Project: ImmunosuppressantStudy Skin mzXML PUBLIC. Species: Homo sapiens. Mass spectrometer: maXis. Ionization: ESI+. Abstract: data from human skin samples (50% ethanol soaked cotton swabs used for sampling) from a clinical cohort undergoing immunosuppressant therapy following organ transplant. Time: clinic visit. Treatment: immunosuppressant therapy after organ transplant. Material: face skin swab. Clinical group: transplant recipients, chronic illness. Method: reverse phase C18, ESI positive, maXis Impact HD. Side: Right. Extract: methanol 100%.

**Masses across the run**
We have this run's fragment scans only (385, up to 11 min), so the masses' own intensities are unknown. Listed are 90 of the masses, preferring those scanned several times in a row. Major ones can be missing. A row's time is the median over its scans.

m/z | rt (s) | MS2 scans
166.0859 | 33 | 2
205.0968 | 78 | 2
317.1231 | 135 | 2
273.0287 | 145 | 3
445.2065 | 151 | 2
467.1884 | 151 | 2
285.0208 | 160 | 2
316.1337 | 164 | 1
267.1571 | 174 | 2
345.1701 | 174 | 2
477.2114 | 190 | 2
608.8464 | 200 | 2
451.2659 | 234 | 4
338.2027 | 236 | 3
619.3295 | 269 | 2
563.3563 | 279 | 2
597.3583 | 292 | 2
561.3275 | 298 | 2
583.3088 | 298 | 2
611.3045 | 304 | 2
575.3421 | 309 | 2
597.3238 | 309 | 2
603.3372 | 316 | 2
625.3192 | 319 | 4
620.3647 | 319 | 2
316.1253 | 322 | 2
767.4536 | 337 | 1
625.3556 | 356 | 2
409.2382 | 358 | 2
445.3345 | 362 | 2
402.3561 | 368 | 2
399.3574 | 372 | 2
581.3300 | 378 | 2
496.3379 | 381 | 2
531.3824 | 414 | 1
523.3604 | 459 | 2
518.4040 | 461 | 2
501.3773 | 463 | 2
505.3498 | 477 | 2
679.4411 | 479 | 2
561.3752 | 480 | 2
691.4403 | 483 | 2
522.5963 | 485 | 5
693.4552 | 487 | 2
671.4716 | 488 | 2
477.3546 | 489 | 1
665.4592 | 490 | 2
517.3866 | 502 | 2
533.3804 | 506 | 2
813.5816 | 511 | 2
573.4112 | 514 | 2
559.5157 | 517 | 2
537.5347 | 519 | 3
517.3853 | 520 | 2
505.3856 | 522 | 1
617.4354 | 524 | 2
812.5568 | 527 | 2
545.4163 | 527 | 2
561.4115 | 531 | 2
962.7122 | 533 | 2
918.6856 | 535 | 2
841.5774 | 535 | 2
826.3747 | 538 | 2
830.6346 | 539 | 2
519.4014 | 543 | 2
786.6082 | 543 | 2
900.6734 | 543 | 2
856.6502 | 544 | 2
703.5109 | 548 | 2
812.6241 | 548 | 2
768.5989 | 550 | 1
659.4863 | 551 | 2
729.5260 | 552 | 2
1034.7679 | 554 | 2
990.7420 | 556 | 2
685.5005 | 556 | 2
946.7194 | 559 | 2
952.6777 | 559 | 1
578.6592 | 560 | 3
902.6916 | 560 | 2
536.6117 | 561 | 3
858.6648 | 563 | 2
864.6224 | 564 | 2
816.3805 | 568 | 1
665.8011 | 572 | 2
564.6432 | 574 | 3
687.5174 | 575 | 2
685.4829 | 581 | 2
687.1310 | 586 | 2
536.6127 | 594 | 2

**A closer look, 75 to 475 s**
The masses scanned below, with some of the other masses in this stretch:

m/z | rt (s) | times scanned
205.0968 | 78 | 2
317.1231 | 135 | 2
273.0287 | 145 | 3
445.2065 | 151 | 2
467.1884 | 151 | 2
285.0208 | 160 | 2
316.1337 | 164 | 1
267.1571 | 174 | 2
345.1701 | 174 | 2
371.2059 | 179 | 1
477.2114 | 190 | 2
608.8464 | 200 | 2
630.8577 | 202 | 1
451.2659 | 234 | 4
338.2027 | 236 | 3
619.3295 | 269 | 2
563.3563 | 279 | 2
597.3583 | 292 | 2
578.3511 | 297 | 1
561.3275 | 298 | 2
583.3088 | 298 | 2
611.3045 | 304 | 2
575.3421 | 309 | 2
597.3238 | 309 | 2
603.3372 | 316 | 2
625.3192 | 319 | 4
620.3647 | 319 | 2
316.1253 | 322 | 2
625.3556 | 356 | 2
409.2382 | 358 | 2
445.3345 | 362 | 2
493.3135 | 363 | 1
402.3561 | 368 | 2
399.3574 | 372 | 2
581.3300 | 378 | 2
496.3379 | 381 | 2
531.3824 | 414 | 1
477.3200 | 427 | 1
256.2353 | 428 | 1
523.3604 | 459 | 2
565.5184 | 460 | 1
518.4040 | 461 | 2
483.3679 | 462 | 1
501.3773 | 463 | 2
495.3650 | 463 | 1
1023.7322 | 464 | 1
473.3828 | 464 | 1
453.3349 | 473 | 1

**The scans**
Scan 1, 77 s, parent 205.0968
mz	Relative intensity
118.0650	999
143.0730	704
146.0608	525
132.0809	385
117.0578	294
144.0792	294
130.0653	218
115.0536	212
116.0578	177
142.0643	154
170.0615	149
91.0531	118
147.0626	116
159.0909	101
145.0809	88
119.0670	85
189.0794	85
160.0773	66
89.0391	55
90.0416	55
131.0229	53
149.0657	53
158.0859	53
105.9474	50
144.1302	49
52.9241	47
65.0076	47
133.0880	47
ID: C11H12N2O2, seen as [M+H]+. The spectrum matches Tryptophan, NC(Cc1c[nH]c2ccccc12)C(=O)O (MSI level 2). Compound class: Organoheterocyclic compounds > Indoles and derivatives.
Peak formulas, by exact mass: 89.0391 = C7H5+; 115.0536 = C9H7+ (C2H6N2O2 lost); 117.0578 = C8H7N+•; 118.0650 = C8H8N+ (C3H5NO2 lost); 130.0653 = C9H8N+ indolylmethyl (quinolinium); 132.0809 = C9H10N+ (C2H3NO2 lost); 142.0643 = C10H8N+ (CH5NO2 lost); 143.0730 = C10H9N+•; 146.0608 = C9H8NO+ (C2H5NO lost); 159.0909 = C10H11N2+ tryptophan immonium

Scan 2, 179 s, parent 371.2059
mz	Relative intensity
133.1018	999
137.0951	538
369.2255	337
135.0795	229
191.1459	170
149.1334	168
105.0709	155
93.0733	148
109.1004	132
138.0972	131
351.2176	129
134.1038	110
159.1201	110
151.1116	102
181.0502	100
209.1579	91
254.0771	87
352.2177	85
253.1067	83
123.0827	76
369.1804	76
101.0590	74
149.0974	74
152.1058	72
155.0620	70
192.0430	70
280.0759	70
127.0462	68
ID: The ion is C19H31O7+. (p = 0.93).
Peak formulas, by exact mass: 101.0590 = C5H9O2+; 105.0709 = C8H9+; 109.1004 = C8H13+; 133.1018 = C10H13+; 135.0795 = C9H11O+; 137.0951 = C9H13O+; 149.1334 = C11H17+; 151.1116 = C10H15O+; 181.0502 = C9H9O4+; 253.1067 = C13H17O5+

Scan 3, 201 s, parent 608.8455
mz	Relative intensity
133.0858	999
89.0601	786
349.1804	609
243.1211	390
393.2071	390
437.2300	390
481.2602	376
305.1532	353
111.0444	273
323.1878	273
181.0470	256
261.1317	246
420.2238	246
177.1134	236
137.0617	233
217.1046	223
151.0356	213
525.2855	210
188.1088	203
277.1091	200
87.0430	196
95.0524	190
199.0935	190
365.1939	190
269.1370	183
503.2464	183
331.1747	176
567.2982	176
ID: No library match. Formula: undetermined. By mass alone: 111.0444 C6H7O2+, 89.0601 C4H9O2+.

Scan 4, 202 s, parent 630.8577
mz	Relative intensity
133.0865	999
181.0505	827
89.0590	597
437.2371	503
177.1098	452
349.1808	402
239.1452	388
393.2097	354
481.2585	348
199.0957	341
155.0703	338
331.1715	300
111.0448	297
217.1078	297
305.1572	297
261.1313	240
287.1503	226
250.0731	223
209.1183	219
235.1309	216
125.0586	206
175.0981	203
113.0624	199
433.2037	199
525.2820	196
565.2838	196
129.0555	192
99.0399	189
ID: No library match. Formula: undetermined. By mass alone: 133.0865 C6H13O3+, 129.0555 C6H9O3+, 111.0448 C6H7O2+, 89.0590 C4H9O2+.

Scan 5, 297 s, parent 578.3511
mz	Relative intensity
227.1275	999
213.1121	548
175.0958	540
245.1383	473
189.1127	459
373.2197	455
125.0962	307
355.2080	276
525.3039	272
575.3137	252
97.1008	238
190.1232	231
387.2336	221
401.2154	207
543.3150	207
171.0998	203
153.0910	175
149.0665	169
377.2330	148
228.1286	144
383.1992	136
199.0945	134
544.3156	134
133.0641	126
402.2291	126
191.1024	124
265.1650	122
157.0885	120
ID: The ion is C28H52NO11+. (p = 0.95). Likely class: Glycerolipids.
Peak formulas, by exact mass: 97.1008 = C7H13+; 125.0962 = C8H13O+; 133.0641 = C9H9O+; 153.0910 = C9H13O2+; 157.0885 = C11H11N+•; 175.0958 = C8H15O4+; 189.1127 = C9H17O4+; 190.1232 = C12H16NO+; 213.1121 = C11H17O4+; 227.1275 = C12H19O4+; 245.1383 = C12H21O5+; 265.1650 = C12H25O6+; 401.2154 = C20H33O8+; 525.3039 = C28H45O9+ (2 H2O + NH3 lost); 543.3150 = C28H47O10+ (H2O + NH3 lost)

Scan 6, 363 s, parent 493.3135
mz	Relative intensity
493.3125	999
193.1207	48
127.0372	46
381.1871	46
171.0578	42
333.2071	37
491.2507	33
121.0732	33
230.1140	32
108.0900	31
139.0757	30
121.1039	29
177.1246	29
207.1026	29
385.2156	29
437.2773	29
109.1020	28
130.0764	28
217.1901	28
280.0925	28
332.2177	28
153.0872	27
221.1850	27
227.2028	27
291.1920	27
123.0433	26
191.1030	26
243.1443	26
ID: Tentative composition C26H46NaO7+.

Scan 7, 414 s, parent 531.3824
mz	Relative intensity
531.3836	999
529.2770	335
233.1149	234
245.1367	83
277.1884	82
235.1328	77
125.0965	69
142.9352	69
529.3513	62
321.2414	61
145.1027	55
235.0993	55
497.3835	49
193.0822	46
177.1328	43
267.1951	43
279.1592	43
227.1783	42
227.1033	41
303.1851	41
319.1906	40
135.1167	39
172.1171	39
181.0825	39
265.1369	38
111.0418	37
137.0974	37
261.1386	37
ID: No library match. Formula: undetermined. By mass alone: 135.1167 C10H15+, 125.0965 C8H13O+.

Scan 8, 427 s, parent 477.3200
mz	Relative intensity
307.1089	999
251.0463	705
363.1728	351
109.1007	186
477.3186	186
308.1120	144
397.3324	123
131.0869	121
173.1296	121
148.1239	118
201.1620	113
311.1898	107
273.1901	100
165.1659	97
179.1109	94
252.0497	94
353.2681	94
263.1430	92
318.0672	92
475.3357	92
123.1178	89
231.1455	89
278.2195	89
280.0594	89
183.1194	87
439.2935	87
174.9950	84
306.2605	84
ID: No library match. Formula: undetermined. By mass alone: 123.1178 C9H15+, 109.1007 C8H13+.

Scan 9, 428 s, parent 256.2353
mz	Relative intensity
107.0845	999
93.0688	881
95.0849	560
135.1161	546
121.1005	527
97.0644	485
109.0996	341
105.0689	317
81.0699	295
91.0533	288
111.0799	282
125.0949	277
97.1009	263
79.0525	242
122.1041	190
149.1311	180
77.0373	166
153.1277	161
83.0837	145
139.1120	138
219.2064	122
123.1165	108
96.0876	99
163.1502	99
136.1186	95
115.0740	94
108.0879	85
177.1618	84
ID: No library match. Formula: undetermined.

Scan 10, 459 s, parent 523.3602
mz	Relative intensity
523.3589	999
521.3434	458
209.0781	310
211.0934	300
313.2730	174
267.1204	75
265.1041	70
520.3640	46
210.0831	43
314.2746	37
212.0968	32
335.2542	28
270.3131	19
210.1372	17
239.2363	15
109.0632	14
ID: The ion is C28H52NaO7+. (p = 1.00). Likely class: Glycerolipids.
Peak formulas, by exact mass: 209.0781 = C9H14NaO4+; 211.0934 = C9H16NaO4+; 265.1041 = C12H18NaO5+; 267.1204 = C12H20NaO5+; 313.2730 = C19H37O3+; 335.2542 = C19H36NaO3+; 523.3589 = C28H52NaO7+ precursor

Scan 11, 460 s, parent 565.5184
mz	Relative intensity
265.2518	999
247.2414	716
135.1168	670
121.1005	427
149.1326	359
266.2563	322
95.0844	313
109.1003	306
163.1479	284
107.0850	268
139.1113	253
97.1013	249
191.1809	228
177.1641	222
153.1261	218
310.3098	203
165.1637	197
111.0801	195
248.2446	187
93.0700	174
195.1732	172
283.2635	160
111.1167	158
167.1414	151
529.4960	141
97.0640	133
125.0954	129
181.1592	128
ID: The ion is C36H69O4+. (p = 1.00). Likely class: Fatty Acyls.
Peak formulas, by exact mass: 93.0700 = C7H9+; 97.0640 = C6H9O+; 97.1013 = C7H13+; 107.0850 = C8H11+; 109.1003 = C8H13+; 111.0801 = C7H11O+; 111.1167 = C8H15+; 121.1005 = C9H13+; 125.0954 = C8H13O+; 135.1168 = C10H15+; 139.1113 = C9H15O+; 149.1326 = C11H17+; 163.1479 = C12H19+; 165.1637 = C12H21+; 177.1641 = C13H21+; 181.1592 = C12H21O+; 195.1732 = C13H23O+; 247.2414 = C18H31+; 265.2518 = C18H33O+; 283.2635 = C18H35O2+; 529.4960 = C36H65O2+ (2 H2O lost)

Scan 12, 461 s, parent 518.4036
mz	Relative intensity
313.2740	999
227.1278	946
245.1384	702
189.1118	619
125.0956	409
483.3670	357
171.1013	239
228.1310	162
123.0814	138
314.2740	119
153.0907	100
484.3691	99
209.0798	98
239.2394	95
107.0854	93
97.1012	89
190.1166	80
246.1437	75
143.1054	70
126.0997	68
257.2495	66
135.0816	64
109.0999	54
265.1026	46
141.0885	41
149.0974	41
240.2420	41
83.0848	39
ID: Tentative composition C28H56NO7+.
Peak formulas, by exact mass: 97.1012 = C7H13+; 107.0854 = C8H11+; 123.0814 = C8H11O+; 125.0956 = C8H13O+; 153.0907 = C9H13O2+; 171.1013 = C9H15O3+; 189.1118 = C9H17O4+; 209.0798 = C11H13O4+; 227.1278 = C12H19O4+; 245.1384 = C12H21O5+; 313.2740 = C19H37O3+; 483.3670 = C28H51O6+ (H2O + NH3 lost)

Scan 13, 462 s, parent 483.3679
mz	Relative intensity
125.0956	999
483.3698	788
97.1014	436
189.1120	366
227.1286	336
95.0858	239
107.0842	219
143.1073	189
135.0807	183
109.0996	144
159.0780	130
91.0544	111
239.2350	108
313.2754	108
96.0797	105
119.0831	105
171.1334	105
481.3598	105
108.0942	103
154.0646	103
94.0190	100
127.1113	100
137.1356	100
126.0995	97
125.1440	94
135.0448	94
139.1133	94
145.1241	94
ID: The ion is C28H51O6+. Possibly formed in the source. (p = 0.90).
Peak formulas, by exact mass: 91.0544 = C7H7+; 95.0858 = C7H11+; 97.1014 = C7H13+; 125.0956 = C8H13O+; 127.1113 = C8H15O+; 135.0448 = C8H7O2+; 135.0807 = C9H11O+; 143.1073 = C8H15O2+; 189.1120 = C9H17O4+; 227.1286 = C12H19O4+; 313.2754 = C19H37O3+; 483.3698 = C28H51O6+ precursor

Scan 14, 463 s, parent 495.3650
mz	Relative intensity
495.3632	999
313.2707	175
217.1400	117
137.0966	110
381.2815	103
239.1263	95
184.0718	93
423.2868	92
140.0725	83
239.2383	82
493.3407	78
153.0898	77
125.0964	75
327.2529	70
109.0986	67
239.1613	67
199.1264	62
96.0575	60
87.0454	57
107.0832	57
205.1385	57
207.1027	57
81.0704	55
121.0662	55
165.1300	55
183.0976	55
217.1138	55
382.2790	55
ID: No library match. Formula: undetermined. By mass alone: 137.0966 C9H13O+, 125.0964 C8H13O+, 81.0704 C6H9+.

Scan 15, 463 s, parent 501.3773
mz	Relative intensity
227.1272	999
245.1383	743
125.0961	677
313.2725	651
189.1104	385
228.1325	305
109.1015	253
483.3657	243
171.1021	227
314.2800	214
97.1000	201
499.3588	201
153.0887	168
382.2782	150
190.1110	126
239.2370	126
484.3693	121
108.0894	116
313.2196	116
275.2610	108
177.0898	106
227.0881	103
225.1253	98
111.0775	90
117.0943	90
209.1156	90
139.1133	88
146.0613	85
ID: Tentative composition C28H53O7+.
Peak formulas, by exact mass: 109.1015 = C8H13+; 125.0961 = C8H13O+; 171.1021 = C9H15O3+; 227.1272 = C12H19O4+; 239.2370 = C16H31O+; 245.1383 = C12H21O5+; 313.2725 = C19H37O3+; 483.3657 = C28H51O6+ (H2O lost)

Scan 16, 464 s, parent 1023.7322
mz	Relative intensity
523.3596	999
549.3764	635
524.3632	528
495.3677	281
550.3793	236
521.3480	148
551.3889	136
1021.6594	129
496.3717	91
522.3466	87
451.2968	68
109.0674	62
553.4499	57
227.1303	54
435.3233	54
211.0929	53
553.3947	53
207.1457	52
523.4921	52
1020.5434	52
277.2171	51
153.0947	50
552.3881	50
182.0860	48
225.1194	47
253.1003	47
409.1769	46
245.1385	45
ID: Tentative composition C56H104NaO14+. This scan alone may not settle the call. Some main peaks are unassigned, so the spectrum may be mixed.

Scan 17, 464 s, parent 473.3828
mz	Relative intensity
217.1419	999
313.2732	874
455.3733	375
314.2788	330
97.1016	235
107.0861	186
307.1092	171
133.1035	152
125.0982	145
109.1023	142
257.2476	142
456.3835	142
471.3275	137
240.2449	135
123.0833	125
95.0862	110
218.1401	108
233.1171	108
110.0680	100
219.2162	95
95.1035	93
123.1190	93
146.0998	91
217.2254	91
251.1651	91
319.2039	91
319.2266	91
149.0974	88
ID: Tentative composition C27H53O6+.

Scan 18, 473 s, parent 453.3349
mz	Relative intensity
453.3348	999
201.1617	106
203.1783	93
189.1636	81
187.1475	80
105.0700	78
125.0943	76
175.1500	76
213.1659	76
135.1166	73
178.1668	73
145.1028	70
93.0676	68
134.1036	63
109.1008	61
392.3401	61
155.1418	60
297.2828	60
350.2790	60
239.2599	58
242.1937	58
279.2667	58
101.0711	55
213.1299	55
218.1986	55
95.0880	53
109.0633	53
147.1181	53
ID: The ion is C30H45O3+. This scan alone may not settle the call.

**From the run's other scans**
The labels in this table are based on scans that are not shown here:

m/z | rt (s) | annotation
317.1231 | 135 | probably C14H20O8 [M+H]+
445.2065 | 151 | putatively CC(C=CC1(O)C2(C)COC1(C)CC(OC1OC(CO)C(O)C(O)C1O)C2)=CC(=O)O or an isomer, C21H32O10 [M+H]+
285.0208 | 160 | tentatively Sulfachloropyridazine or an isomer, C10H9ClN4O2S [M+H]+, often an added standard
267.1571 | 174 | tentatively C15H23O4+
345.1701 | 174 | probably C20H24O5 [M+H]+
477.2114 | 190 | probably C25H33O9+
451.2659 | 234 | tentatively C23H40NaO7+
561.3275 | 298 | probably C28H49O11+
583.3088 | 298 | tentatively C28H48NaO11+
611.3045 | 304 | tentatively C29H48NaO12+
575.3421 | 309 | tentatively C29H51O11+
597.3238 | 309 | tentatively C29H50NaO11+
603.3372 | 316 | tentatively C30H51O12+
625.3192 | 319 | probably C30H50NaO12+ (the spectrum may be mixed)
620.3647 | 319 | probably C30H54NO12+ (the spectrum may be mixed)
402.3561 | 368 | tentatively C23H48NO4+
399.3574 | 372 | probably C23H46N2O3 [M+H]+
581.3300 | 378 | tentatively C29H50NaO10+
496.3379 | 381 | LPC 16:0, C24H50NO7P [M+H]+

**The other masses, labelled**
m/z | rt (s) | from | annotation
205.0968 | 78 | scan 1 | putatively Tryptophan, C11H12N2O2 [M+H]+
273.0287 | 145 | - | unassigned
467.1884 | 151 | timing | probably [M+Na]+ of the molecule that gives 445.2065 (C21H32O10)
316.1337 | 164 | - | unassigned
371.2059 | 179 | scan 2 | C19H31O7+
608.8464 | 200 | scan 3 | unassigned
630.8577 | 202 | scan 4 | unassigned
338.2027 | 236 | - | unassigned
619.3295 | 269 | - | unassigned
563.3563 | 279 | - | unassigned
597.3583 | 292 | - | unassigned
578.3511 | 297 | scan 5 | C28H52NO11+
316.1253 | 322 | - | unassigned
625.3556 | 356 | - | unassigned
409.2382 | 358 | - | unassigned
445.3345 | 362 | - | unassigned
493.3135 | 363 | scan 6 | tentatively C26H46NaO7+
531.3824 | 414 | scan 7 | unassigned
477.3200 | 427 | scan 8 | unassigned
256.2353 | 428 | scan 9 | unassigned
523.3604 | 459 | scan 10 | C28H52NaO7+
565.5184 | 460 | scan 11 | C36H69O4+
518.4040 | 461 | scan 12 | tentatively C28H56NO7+
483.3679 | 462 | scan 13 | probably C28H51O6+
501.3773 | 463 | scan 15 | tentatively C28H53O7+
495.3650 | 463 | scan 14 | unassigned
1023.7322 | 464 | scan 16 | tentatively C56H104NaO14+ (the spectrum may be mixed)
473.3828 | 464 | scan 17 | tentatively C27H53O6+
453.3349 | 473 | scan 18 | probably C30H45O3+

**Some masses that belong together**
- At 151 s, 2 masses probably come from one molecule, putatively CC(C=CC1(O)C2(C)COC1(C)CC(OC1OC(CO)C(O)C(O)C1O)C2)=CC(=O)O or an isomer (C21H32O10): 445.2065 [M+H]+ and 467.1884 [M+Na]+.